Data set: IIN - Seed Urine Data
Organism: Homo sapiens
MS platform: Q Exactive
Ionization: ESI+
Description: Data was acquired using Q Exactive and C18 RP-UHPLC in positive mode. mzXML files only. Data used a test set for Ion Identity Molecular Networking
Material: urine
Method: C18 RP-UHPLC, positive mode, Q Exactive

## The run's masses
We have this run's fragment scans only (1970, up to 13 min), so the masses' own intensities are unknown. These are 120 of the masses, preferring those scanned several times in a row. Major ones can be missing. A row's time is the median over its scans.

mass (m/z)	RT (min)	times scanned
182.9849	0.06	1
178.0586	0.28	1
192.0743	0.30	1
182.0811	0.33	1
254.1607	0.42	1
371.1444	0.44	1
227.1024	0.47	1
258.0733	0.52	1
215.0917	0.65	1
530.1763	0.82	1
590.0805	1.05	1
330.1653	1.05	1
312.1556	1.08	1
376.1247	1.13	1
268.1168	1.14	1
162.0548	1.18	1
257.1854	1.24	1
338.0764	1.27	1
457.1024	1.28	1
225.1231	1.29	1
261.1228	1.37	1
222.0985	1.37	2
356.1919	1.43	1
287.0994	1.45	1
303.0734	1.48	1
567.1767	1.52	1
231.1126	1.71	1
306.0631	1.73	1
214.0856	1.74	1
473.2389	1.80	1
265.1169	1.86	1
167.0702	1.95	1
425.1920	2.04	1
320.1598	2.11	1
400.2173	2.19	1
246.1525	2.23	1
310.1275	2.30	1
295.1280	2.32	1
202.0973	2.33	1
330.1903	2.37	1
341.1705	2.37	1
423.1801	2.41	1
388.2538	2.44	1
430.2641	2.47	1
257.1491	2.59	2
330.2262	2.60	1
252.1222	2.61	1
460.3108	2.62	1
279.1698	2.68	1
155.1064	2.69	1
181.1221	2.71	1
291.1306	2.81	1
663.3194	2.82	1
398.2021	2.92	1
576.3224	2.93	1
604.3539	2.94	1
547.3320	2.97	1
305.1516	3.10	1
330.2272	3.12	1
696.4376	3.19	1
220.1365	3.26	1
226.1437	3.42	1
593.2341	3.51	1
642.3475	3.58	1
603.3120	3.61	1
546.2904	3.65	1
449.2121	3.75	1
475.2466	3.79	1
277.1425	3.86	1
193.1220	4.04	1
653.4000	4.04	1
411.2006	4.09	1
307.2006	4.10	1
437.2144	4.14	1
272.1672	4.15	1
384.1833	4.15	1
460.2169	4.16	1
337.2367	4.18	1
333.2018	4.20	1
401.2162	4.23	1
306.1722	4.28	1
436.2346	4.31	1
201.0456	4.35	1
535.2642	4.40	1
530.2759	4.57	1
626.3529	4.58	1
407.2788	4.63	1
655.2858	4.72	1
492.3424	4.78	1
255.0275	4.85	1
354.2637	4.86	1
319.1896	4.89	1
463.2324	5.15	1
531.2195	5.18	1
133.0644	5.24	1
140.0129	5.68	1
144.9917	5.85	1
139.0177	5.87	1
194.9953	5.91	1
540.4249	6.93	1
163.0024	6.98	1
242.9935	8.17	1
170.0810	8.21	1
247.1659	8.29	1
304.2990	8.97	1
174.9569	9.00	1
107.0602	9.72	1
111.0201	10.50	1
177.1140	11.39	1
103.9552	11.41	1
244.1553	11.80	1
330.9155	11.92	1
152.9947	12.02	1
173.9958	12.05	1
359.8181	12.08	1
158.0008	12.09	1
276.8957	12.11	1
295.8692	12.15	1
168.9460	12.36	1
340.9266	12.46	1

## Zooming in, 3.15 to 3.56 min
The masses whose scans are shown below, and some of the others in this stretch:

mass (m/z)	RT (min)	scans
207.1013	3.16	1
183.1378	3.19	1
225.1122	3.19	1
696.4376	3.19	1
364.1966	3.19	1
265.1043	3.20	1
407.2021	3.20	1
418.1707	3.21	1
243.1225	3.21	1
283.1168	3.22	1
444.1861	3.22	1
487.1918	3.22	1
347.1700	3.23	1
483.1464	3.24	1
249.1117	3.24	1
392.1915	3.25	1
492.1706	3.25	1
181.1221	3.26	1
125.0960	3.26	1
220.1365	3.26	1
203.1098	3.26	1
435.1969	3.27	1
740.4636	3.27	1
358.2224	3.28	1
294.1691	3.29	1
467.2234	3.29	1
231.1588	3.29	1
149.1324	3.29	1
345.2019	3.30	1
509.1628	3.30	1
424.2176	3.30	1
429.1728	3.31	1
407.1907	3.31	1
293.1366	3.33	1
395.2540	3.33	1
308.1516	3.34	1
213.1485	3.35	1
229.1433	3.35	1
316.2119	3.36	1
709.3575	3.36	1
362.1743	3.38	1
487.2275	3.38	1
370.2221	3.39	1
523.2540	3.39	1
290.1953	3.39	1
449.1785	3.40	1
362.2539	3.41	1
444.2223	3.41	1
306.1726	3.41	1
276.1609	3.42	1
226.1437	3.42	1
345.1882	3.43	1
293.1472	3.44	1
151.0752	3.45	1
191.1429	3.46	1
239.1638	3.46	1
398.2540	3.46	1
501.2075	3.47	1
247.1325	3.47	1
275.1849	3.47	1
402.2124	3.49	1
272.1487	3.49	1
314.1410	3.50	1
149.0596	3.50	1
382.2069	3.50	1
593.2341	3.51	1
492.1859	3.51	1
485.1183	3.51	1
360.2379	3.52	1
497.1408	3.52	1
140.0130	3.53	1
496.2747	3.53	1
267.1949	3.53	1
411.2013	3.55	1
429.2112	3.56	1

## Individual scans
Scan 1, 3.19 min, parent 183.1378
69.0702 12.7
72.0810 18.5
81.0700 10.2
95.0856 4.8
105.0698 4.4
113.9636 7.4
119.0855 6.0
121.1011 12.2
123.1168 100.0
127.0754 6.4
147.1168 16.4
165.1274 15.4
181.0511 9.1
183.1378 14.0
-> Ion C11H19O2+, likely [M+H]+ of C11H18O2; structure open. Confidence 0.78.
Fragment ions: m/z 69.0702 C5H9+; m/z 81.0700 C6H9+; m/z 95.0856 C7H11+; m/z 105.0698 C8H9+; m/z 119.0855 C9H11+; m/z 121.1011 C9H13+; m/z 123.1168 C9H15+; m/z 127.0754 C7H11O2+; m/z 147.1168 C11H15+; m/z 165.1274 C11H17O+; m/z 183.1378 precursor
Chance of each structure for C11H18O2 [M+H]+: CC1(C)CCCC2(C)OC(=O)CC12, p=9%; 6-(3-hexenyl)tetrahydro-2H-pyran-2-one, CCC=CCCC1CCCC(=O)O1, p=7%; none of these, p=84%

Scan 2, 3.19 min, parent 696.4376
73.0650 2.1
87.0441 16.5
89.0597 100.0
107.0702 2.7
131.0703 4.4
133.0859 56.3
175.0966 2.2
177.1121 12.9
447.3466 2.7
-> [M+NH4]+ of C30H62O16, probably HO-PEG15-OH, OCCOCCOCCOCCOCCOCCOCCOCCOCCOCCOCCOCCOCCOCCOCCO. Confidence 0.89. Class: Organooxygen compounds.
Fragment ions: m/z 87.0441 C4H7O2+; m/z 89.0597 C4H9O2+ (piece *CCOCCO); m/z 131.0703 C6H11O3+; m/z 133.0859 C6H13O3+ (piece *CCOCCOCCO); m/z 177.1121 C8H17O4+ (piece *CCOCCOCCOCCO)
Chance of each structure for C30H62O16 [M+NH4]+: HO-PEG15-OH, OCCOCCOCCOCCOCCOCCOCCOCCOCCOCCOCCOCCOCCOCCOCCO, p=89%; none of these, p=11%

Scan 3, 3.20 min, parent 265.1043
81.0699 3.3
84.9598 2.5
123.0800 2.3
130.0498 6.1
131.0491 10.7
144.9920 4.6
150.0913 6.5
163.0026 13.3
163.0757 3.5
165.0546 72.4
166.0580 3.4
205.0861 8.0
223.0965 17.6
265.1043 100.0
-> Ion C12H18NaO5+, likely [M+Na]+ of C12H18O5; structure open. Confidence 0.80.
Fragment ions: m/z 81.0699 C6H9+; m/z 131.0491 C9H7O+; m/z 163.0757 C10H11O2+; m/z 165.0546 C9H9O3+; m/z 205.0861 C12H13O3+; m/z 223.0965 C12H15O4+; m/z 265.1043 precursor

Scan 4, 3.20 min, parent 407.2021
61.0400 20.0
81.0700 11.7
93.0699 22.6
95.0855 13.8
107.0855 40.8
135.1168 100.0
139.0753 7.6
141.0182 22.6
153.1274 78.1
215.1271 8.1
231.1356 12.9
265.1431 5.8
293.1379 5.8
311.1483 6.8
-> Tentative formulas, best first: C17H31N2O9+, score 0.48. By mass alone: 153.1274 C10H17O+, 141.0182 C6H5O4+, 135.1168 C10H15+, 107.0855 C8H11+, 95.0855 C7H11+, 93.0699 C7H9+, 81.0700 C6H9+.

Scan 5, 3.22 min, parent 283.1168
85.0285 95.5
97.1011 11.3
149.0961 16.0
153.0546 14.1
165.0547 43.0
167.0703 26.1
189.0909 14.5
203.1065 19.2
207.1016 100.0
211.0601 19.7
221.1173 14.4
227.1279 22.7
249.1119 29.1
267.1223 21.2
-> Ion C14H19O6+, likely [M+H]+ of C14H18O6; structure open. Confidence 0.80.
Fragment ions: m/z 85.0285 C4H5O2+; m/z 97.1011 C7H13+; m/z 149.0961 C10H13O+; m/z 153.0546 C8H9O3+; m/z 165.0547 C9H9O3+; m/z 167.0703 C9H11O3+; m/z 189.0909 C12H13O2+; m/z 203.1065 C13H15O2+; m/z 207.1016 C12H15O3+; m/z 211.0601 C10H11O5+; m/z 221.1173 C13H17O3+; m/z 227.1279 C12H19O4+

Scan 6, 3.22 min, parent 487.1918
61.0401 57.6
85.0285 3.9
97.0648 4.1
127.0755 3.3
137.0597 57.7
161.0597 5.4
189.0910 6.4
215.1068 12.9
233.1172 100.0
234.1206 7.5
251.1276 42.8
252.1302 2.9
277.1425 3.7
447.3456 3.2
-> Ion formula probably C21H36KO10+. Another ion of the same compound would help confirm this. Confidence 0.54.
Fragment ions: m/z 97.0648 C6H9O+; m/z 137.0597 C8H9O2+; m/z 161.0597 C10H9O2+; m/z 189.0910 C12H13O2+; m/z 215.1068 C14H15O2+; m/z 233.1172 C14H17O3+; m/z 251.1276 C14H19O4+

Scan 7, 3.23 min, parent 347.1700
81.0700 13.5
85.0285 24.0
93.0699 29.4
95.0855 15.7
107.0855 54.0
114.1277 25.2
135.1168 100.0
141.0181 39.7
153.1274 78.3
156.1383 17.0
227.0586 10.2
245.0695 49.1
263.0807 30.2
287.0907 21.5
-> Ion C16H27O8+, likely [M+H]+ of C16H26O8; structure open. Confidence 0.81.
Fragment ions: m/z 81.0700 C6H9+; m/z 85.0285 C4H5O2+; m/z 93.0699 C7H9+; m/z 95.0855 C7H11+; m/z 107.0855 C8H11+; m/z 135.1168 C10H15+; m/z 141.0181 C6H5O4+; m/z 153.1274 C10H17O+

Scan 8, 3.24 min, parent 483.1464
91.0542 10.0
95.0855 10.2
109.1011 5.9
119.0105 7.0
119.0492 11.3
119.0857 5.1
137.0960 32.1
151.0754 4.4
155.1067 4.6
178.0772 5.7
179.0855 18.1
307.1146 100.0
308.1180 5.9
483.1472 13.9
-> Ion formula C20H28NaO12+; adduct and structure open. A better scan would help confirm this. Confidence 0.91.
Fragment ions: m/z 91.0542 C7H7+; m/z 95.0855 C7H11+; m/z 109.1011 C8H13+; m/z 119.0105 C5H4NaO2+; m/z 119.0492 C8H7O+; m/z 119.0857 C9H11+; m/z 137.0960 C9H13O+; m/z 151.0754 C9H11O2+; m/z 155.1067 C9H15O2+; m/z 179.0855 C14H11+; m/z 307.1146 C14H20NaO6+; m/z 483.1472 precursor

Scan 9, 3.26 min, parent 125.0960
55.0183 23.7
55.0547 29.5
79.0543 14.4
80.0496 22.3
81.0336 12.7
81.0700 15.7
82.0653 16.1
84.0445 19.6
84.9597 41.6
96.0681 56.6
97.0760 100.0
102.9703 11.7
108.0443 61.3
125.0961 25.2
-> Ion formula C8H13O+; adduct and structure open.

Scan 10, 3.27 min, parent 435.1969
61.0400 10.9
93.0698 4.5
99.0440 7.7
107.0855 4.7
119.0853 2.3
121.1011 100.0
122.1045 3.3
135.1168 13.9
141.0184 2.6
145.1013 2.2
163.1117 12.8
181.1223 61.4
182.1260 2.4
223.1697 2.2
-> Ion formula probably C21H32NaO8+. Another ion of the same compound would help confirm this. Confidence 0.51.
Fragment ions: m/z 93.0698 C7H9+; m/z 99.0440 C5H7O2+; m/z 107.0855 C8H11+; m/z 121.1011 C9H13+; m/z 135.1168 C10H15+; m/z 163.1117 C11H15O+; m/z 181.1223 C11H17O2+

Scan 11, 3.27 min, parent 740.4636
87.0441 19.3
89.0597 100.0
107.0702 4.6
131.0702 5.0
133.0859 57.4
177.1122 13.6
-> [M+NH4]+ of C32H66O17, probably HO-PEG16-OH, OCCOCCOCCOCCOCCOCCOCCOCCOCCOCCOCCOCCOCCOCCOCCOCCO. Confidence 0.84. Class: Organooxygen compounds.
Fragment ions: m/z 87.0441 C4H7O2+; m/z 89.0597 C4H9O2+ (piece *CCOCCO); m/z 107.0702 C4H11O3+ (piece *OCCOCCO); m/z 131.0702 C6H11O3+; m/z 133.0859 C6H13O3+ (piece *CCOCCOCCO); m/z 177.1122 C8H17O4+ (piece *CCOCCOCCOCCO)
Chance of each structure for C32H66O17 [M+NH4]+: HO-PEG16-OH, OCCOCCOCCOCCOCCOCCOCCOCCOCCOCCOCCOCCOCCOCCOCCOCCO, p=84%; none of these, p=16%

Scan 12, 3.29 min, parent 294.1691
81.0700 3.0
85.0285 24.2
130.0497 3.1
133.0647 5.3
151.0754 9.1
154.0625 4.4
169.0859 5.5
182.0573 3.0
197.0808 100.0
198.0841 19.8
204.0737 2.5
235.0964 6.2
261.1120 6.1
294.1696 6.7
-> Ion formula probably C16H24NO4+. Confidence 0.63.
Fragment ions: m/z 85.0285 C4H5O2+; m/z 133.0647 C9H9O+; m/z 151.0754 C9H11O2+; m/z 169.0859 C9H13O3+; m/z 197.0808 C10H13O4+; m/z 235.0964 C13H15O4+; m/z 294.1696 precursor

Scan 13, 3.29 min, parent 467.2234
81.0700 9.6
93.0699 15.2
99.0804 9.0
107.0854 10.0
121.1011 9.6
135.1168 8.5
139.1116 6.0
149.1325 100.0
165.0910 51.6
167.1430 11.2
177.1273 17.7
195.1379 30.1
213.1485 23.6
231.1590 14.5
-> Ion formula probably C19H35N2O11+. Confidence 0.77.
Fragment ions: m/z 81.0700 C6H9+; m/z 93.0699 C7H9+; m/z 99.0804 C6H11O+; m/z 107.0854 C8H11+; m/z 121.1011 C9H13+; m/z 135.1168 C10H15+; m/z 139.1116 C9H15O+; m/z 149.1325 C11H17+; m/z 165.0910 C10H13O2+; m/z 167.1430 C11H19O+; m/z 177.1273 C12H17O+; m/z 195.1379 C12H19O2+; m/z 213.1485 C12H21O3+; m/z 231.1590 C12H23O4+

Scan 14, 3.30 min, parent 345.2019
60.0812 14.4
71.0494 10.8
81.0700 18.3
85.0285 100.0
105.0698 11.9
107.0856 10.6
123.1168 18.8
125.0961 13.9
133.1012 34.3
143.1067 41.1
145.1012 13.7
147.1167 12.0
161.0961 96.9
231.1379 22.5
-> Tentative formulas, best first: C16H29N2O6+, score 0.72. Top candidate: [M+H]+ of C16H28N2O6. Under C16H29N2O6+: peaks explained: 231.1379 C15H19O2+, 161.0961 C11H13O+, 147.1167 C11H15+, 145.1012 C11H13+, 143.1067 C8H15O2+, 133.1012 C10H13+, 125.0961 C8H13O+, 123.1168 C9H15+, 107.0856 C8H11+, 105.0698 C8H9+, 85.0285 C4H5O2+, 81.0700 C6H9+, 71.0494 C4H7O+, 60.0812 C3H10N+.

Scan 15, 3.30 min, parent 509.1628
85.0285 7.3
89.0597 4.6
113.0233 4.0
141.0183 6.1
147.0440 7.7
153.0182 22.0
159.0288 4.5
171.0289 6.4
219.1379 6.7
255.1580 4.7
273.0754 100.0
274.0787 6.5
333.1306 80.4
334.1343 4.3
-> Ion formula probably C22H30NaO12+. Another ion of the same compound would help confirm this. Confidence 0.66.
Fragment ions: m/z 85.0285 C4H5O2+; m/z 89.0597 C4H9O2+; m/z 113.0233 C5H5O3+; m/z 141.0183 C6H5O4+; m/z 147.0440 C9H7O2+; m/z 153.0182 C7H5O4+; m/z 159.0288 C6H7O5+; m/z 171.0289 C7H7O5+; m/z 219.1379 C14H19O2+; m/z 255.1580 C14H23O4+; m/z 273.0754 C15H13O5+; m/z 333.1306 C16H22NaO6+

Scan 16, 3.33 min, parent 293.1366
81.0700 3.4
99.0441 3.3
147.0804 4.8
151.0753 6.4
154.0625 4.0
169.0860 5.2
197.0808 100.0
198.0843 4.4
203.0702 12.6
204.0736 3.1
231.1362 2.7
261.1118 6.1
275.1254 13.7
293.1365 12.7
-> Tentative formulas, best first: C14H22NaO5+, score 0.15. Precursor loses H2O to 275.1254. By mass alone: 169.0860 C9H13O3+.

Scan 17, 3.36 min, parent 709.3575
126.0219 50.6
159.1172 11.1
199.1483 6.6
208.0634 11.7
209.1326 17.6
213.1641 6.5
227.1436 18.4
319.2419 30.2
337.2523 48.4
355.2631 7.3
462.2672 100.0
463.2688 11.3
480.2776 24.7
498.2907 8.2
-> Ion formula probably C32H57N2O13S+. Confidence 0.67.
Fragment ions: m/z 126.0219 C2H8NO3S+; m/z 159.1172 C12H15+; m/z 199.1483 C15H19+; m/z 208.0634 C7H14NO4S+; m/z 213.1641 C16H21+; m/z 227.1436 C16H19O+; m/z 355.2631 C24H35O2+; m/z 480.2776 C26H42NO5S+; m/z 498.2907 C22H44NO11+

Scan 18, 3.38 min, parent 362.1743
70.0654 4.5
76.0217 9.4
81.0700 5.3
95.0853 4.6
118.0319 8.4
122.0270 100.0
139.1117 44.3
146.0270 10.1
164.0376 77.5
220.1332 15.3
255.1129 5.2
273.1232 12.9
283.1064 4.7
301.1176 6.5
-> Tentative formulas, best first: C15H28N3O5S+, score 0.19. By mass alone: 139.1117 C9H15O+, 81.0700 C6H9+.

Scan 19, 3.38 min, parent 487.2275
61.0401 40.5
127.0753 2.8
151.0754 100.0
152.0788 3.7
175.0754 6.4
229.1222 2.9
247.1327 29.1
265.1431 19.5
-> Tentative formulas, best first: C22H35N2O10+, score 0.47. By mass alone: 151.0754 C9H11O2+.

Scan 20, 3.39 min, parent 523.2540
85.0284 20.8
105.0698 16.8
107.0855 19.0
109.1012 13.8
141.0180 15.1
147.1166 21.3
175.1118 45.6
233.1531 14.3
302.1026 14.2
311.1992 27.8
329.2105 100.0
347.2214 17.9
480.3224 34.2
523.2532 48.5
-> Ion C27H39O10+, likely [M+H]+ of C27H38O10; structure open. Confidence 0.88. Class: Steroids and steroid derivatives.
Fragment ions: m/z 85.0284 C4H5O2+; m/z 105.0698 C8H9+; m/z 107.0855 C8H11+; m/z 109.1012 C8H13+; m/z 141.0180 C6H5O4+; m/z 147.1166 C11H15+; m/z 175.1118 C12H15O+; m/z 233.1531 C15H21O2+; m/z 311.1992 C21H27O2+; m/z 329.2105 C21H29O3+; m/z 347.2214 C21H31O4+; m/z 523.2532 precursor

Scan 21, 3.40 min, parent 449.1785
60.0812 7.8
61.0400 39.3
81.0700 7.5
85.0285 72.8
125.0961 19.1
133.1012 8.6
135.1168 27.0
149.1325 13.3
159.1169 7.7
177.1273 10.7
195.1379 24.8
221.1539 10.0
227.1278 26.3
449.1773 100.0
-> Ion C21H30NaO9+, likely [M+Na]+ of C21H30O9; structure open. Another ion of the same compound would help confirm this. Confidence 0.91.
Fragment ions: m/z 81.0700 C6H9+; m/z 85.0285 C4H5O2+; m/z 125.0961 C8H13O+; m/z 133.1012 C10H13+; m/z 135.1168 C10H15+; m/z 149.1325 C11H17+; m/z 159.1169 C12H15+; m/z 177.1273 C12H17O+; m/z 195.1379 C12H19O2+; m/z 221.1539 C14H21O2+; m/z 227.1278 C12H19O4+; m/z 449.1773 precursor

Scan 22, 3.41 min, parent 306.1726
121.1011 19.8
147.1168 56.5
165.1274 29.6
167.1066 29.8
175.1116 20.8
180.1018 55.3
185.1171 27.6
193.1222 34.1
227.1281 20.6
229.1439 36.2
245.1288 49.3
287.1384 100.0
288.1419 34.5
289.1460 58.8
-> Precursor loses NH3 to 289.1460. By mass alone: 147.1168 C11H15+, 121.1011 C9H13+.

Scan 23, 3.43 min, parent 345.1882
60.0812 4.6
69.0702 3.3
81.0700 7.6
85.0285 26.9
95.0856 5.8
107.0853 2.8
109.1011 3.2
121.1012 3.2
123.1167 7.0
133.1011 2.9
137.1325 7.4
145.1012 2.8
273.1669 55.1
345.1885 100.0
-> Ion C15H30NaO7+, likely [M+Na]+ of C15H30O7; structure open. Confidence 0.91. Class: Organooxygen compounds. Another ion of the same compound would help confirm this.
Fragment ions: m/z 69.0702 C5H9+; m/z 81.0700 C6H9+; m/z 85.0285 C4H5O2+; m/z 95.0856 C7H11+; m/z 107.0853 C8H11+; m/z 109.1011 C8H13+; m/z 121.1012 C9H13+; m/z 123.1167 C9H15+; m/z 133.1011 C10H13+; m/z 137.1325 C10H17+; m/z 145.1012 C11H13+; m/z 273.1669 C12H26NaO5+; m/z 345.1885 precursor

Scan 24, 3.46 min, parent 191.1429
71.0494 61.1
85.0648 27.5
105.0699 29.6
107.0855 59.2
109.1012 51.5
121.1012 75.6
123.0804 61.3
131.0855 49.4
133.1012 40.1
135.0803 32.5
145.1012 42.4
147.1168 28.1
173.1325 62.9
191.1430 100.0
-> Ion formula C13H19O+; adduct and structure open. Confidence 1.00.
Fragment ions: m/z 71.0494 C4H7O+; m/z 85.0648 C5H9O+; m/z 105.0699 C8H9+; m/z 107.0855 C8H11+; m/z 109.1012 C8H13+; m/z 121.1012 C9H13+; m/z 123.0804 C8H11O+; m/z 131.0855 C10H11+; m/z 133.1012 C10H13+; m/z 135.0803 C9H11O+; m/z 145.1012 C11H13+; m/z 147.1168 C11H15+; m/z 173.1325 C13H17+; m/z 191.1430 precursor

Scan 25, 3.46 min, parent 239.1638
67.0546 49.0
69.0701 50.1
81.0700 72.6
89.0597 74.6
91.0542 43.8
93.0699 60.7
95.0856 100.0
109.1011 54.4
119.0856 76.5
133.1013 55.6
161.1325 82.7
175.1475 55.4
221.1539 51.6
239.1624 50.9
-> Level 3: related to the [M+H-H2O]+ ion of 5-hydroxyculmorin, CC1(C)C(O)CCC2(C)C3C(O)CC2(C)C(O)C31, with +O -CH2 (+1.9793 Da). (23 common, 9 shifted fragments) Ion formula C14H23O3+. The link is tentative.
Fragment ions: m/z 67.0546 C5H7+; m/z 69.0701 C5H9+; m/z 81.0700 C6H9+; m/z 91.0542 C7H7+; m/z 93.0699 C7H9+; m/z 95.0856 C7H11+; m/z 109.1011 C8H13+; m/z 119.0856 C9H11+; m/z 133.1013 C10H13+; m/z 161.1325 C12H17+; m/z 175.1475 C13H19+; m/z 221.1539 C14H21O2+; m/z 239.1624 precursor

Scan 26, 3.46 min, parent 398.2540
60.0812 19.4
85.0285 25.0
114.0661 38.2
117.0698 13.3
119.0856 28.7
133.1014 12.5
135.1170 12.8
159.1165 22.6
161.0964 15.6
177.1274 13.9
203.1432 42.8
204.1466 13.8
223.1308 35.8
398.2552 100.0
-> Fragments are those of a acylcarnitine. Mass fits CAR 14:3;O2, C21H35NO6, as [M+H]+.
Fragment ions: m/z 60.0812 C3H10N+; m/z 85.0285 C4H5O2+; m/z 117.0698 C9H9+; m/z 119.0856 C9H11+; m/z 133.1014 C10H13+; m/z 135.1170 C10H15+; m/z 159.1165 C12H15+; m/z 161.0964 C11H13O+; m/z 177.1274 C12H17O+; m/z 203.1432 C14H19O+; m/z 398.2552 precursor

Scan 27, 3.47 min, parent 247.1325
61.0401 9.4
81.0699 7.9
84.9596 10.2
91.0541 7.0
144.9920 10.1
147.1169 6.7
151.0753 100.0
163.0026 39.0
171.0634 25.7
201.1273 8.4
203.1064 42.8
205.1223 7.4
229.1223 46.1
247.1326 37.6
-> Ion formula C15H19O3+; adduct and structure open. Confidence 1.00. Class: Benzopyrans.
Fragment ions: m/z 81.0699 C6H9+; m/z 91.0541 C7H7+; m/z 147.1169 C11H15+; m/z 151.0753 C9H11O2+; m/z 201.1273 C14H17O+; m/z 203.1064 C13H15O2+; m/z 205.1223 C13H17O2+; m/z 229.1223 C15H17O2+; m/z 247.1326 precursor

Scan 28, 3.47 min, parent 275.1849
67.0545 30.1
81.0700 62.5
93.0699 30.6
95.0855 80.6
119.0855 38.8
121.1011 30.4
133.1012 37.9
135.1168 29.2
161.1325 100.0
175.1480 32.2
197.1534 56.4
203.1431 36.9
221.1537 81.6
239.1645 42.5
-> Best formula C14H26O5 as [M+H]+; not identified further.
Fragment ions: m/z 67.0545 C5H7+; m/z 81.0700 C6H9+; m/z 93.0699 C7H9+; m/z 95.0855 C7H11+; m/z 119.0855 C9H11+; m/z 121.1011 C9H13+; m/z 133.1012 C10H13+; m/z 135.1168 C10H15+; m/z 161.1325 C12H17+; m/z 175.1480 C13H19+; m/z 197.1534 C12H21O2+; m/z 203.1431 C14H19O+; m/z 221.1537 C14H21O2+; m/z 239.1645 C14H23O3+

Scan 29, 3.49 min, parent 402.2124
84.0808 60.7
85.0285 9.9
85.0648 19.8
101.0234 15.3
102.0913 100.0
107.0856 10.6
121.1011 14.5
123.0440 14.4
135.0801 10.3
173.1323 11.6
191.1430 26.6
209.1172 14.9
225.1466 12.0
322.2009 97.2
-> Ion formula probably C19H32NO8+. Confidence 0.57.
Fragment ions: m/z 85.0285 C4H5O2+; m/z 85.0648 C5H9O+; m/z 101.0234 C4H5O3+; m/z 107.0856 C8H11+; m/z 121.1011 C9H13+; m/z 123.0440 C7H7O2+; m/z 135.0801 C9H11O+; m/z 173.1323 C13H17+; m/z 191.1430 C13H19O+; m/z 209.1172 C12H17O3+; m/z 322.2009 C18H28NO4+

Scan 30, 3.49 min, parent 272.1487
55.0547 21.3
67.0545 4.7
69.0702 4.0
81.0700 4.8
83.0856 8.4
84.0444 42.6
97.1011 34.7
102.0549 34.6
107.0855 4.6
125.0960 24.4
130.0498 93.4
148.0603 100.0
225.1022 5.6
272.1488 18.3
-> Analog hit: 3-hydroxylauroyl glutamic acid | CCCCCCCCCC(O)CC(=O)NC(CCC(=O)O)C(=O)O | [M+H-H2O]+ | delta -56.0626 | -C4H8. (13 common, 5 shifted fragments) That gives C13H22NO5+.
Fragment ions: m/z 55.0547 C4H7+; m/z 67.0545 C5H7+; m/z 69.0702 C5H9+; m/z 81.0700 C6H9+; m/z 83.0856 C6H11+; m/z 84.0444 C4H6NO+; m/z 97.1011 C7H13+; m/z 102.0549 C4H8NO2+; m/z 107.0855 C8H11+; m/z 125.0960 C8H13O+; m/z 130.0498 C5H8NO3+; m/z 148.0603 C5H10NO4+; m/z 272.1488 precursor

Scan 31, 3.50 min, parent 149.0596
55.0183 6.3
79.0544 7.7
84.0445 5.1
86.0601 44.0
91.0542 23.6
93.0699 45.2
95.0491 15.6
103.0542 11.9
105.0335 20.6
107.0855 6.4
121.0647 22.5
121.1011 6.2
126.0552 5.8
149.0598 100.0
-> Ion formula C9H9O2+; adduct and structure open. Confidence 0.99.
Fragment ions: m/z 55.0183 C3H3O+; m/z 79.0544 C6H7+; m/z 91.0542 C7H7+; m/z 93.0699 C7H9+; m/z 95.0491 C6H7O+; m/z 103.0542 C8H7+; m/z 105.0335 C7H5O+; m/z 121.0647 C8H9O+; m/z 149.0598 precursor

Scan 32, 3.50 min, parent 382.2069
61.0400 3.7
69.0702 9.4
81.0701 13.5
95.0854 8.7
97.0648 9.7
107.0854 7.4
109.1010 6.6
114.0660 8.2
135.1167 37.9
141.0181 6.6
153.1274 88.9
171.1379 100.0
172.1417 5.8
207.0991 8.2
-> Ion C16H32NO9+, likely [M+NH4]+ of C16H28O9; structure open. Confidence 0.96.
Fragment ions: m/z 69.0702 C5H9+; m/z 81.0701 C6H9+; m/z 95.0854 C7H11+; m/z 97.0648 C6H9O+; m/z 107.0854 C8H11+; m/z 109.1010 C8H13+; m/z 135.1167 C10H15+; m/z 141.0181 C6H5O4+; m/z 153.1274 C10H17O+; m/z 171.1379 C10H19O2+

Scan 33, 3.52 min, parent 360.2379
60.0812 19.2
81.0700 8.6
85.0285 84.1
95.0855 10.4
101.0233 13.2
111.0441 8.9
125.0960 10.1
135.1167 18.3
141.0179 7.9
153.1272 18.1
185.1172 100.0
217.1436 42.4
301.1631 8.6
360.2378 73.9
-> Lipid: CAR 11:1;O2 (C18H33NO6, [M+H]+).
Fragment ions: m/z 60.0812 C3H10N+; m/z 81.0700 C6H9+; m/z 85.0285 C4H5O2+; m/z 95.0855 C7H11+; m/z 101.0233 C4H5O3+; m/z 111.0441 C6H7O2+; m/z 125.0960 C8H13O+; m/z 135.1167 C10H15+; m/z 141.0179 C6H5O4+; m/z 153.1272 C10H17O+; m/z 185.1172 C10H17O3+; m/z 217.1436 C11H21O4+; m/z 360.2378 precursor

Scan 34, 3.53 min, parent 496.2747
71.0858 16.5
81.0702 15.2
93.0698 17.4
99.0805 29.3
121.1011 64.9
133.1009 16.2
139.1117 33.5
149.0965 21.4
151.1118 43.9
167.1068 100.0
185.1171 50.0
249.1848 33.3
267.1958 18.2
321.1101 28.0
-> Ion C22H42NO11+, likely [M+NH4]+ of C22H38O11; structure open. Confidence 0.96.
Fragment ions: m/z 71.0858 C5H11+; m/z 81.0702 C6H9+; m/z 93.0698 C7H9+; m/z 99.0805 C6H11O+; m/z 121.1011 C9H13+; m/z 133.1009 C10H13+; m/z 139.1117 C9H15O+; m/z 149.0965 C10H13O+; m/z 151.1118 C10H15O+; m/z 167.1068 C10H15O2+; m/z 185.1171 C10H17O3+; m/z 249.1848 C16H25O2+; m/z 267.1958 C16H27O3+

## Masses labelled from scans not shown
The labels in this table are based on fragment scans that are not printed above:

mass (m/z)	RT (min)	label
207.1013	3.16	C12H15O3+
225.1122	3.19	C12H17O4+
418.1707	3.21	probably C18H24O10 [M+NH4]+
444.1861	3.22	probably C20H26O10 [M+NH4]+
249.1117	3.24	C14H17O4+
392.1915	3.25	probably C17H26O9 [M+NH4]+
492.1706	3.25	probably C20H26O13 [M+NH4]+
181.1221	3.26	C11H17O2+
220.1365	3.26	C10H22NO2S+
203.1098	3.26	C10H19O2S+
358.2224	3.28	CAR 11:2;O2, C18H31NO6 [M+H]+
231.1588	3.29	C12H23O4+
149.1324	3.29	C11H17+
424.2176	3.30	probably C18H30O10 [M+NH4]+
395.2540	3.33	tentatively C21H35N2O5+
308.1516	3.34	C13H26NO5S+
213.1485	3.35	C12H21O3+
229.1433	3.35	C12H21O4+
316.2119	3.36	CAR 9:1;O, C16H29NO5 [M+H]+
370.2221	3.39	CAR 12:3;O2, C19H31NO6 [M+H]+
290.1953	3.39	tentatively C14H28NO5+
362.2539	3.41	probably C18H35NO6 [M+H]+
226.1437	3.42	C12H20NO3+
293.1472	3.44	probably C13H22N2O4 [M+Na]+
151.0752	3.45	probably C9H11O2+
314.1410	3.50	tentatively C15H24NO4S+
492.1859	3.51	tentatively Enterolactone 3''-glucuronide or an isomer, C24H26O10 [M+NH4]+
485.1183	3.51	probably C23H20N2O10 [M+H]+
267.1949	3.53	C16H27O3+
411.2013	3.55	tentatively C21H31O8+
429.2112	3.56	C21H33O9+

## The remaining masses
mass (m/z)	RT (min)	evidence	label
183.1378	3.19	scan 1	probably C11H18O2 [M+H]+
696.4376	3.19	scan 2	likely HO-PEG15-OH, C30H62O16 [M+NH4]+, usually a lab contaminant
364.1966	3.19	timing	probably [M+NH4]+ of the molecule that gives 347.1700 (C16H26O8)
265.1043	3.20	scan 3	probably C12H18O5 [M+Na]+
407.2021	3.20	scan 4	not assigned
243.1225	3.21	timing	probably [M+H]+ of the molecule that gives 265.1043 (C12H18O5)
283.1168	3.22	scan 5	probably C14H18O6 [M+H]+
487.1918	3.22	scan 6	tentatively C21H36KO10+
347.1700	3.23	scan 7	probably C16H26O8 [M+H]+
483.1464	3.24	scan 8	probably C20H28NaO12+
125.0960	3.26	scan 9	probably C8H13O+
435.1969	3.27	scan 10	tentatively C21H32NaO8+
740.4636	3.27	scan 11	likely HO-PEG16-OH, C32H66O17 [M+NH4]+, usually a lab contaminant
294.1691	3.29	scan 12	tentatively C16H24NO4+
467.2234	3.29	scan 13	tentatively C19H35N2O11+
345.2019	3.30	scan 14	not assigned
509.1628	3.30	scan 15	tentatively C22H30NaO12+
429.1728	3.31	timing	probably [M+Na]+ of the molecule that gives 424.2176 (C18H30O10)
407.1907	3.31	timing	probably [M+H]+ of the molecule that gives 424.2176 (C18H30O10)
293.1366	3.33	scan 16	not assigned
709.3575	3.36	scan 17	tentatively C32H57N2O13S+
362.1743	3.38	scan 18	not assigned
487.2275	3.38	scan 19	not assigned
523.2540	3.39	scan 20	probably C27H38O10 [M+H]+
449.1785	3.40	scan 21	probably C21H30O9 [M+Na]+
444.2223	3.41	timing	probably [M+NH4]+ of the molecule that gives 449.1785 (C21H30O9)
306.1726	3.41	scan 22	not assigned
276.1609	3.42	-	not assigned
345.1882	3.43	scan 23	probably C15H30O7 [M+Na]+
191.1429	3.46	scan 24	C13H19O+
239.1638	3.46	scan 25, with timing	probably [M+H-2H2O]+ of the molecule that gives 275.1849 (C14H26O5)
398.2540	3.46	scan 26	CAR 14:3;O2, C21H35NO6 [M+H]+
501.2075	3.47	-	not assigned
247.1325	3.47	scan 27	C15H19O3+
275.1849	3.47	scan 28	probably C14H26O5 [M+H]+
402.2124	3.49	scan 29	tentatively C19H32NO8+
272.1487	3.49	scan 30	C13H22NO5+
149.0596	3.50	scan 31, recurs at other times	C9H9O2+ (perhaps background, or a peak's tail)
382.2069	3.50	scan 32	probably C16H28O9 [M+NH4]+
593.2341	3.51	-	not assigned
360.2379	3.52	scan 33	CAR 11:1;O2, C18H33NO6 [M+H]+
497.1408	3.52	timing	probably [M+Na]+ of the molecule that gives 492.1859 (tentatively Enterolactone 3''-glucuronide or an isomer)
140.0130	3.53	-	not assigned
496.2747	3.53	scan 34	probably C22H38O11 [M+NH4]+

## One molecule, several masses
- At 3.20 min, 2 masses probably come from one molecule, C12H18O5: 265.1043 [M+Na]+ and 243.1225 [M+H]+.
- At 3.23 min, 2 masses probably come from one molecule, C16H26O8: 347.1700 [M+H]+ and 364.1966 [M+NH4]+.
- At 3.30 min, 3 masses probably come from one molecule, C18H30O10: 424.2176 [M+NH4]+, 407.1907 [M+H]+ and 429.1728 [M+Na]+.
- At 3.40 min, 2 masses probably come from one molecule, C21H30O9: 449.1785 [M+Na]+ and 444.2223 [M+NH4]+.
- At 3.47 min, 2 masses probably come from one molecule, C14H26O5: 275.1849 [M+H]+ and 239.1638 [M+H-2H2O]+.
- At 3.51 min, 2 masses probably come from one molecule, tentatively Enterolactone 3''-glucuronide or an isomer (C24H26O10): 492.1859 [M+NH4]+ and 497.1408 [M+Na]+.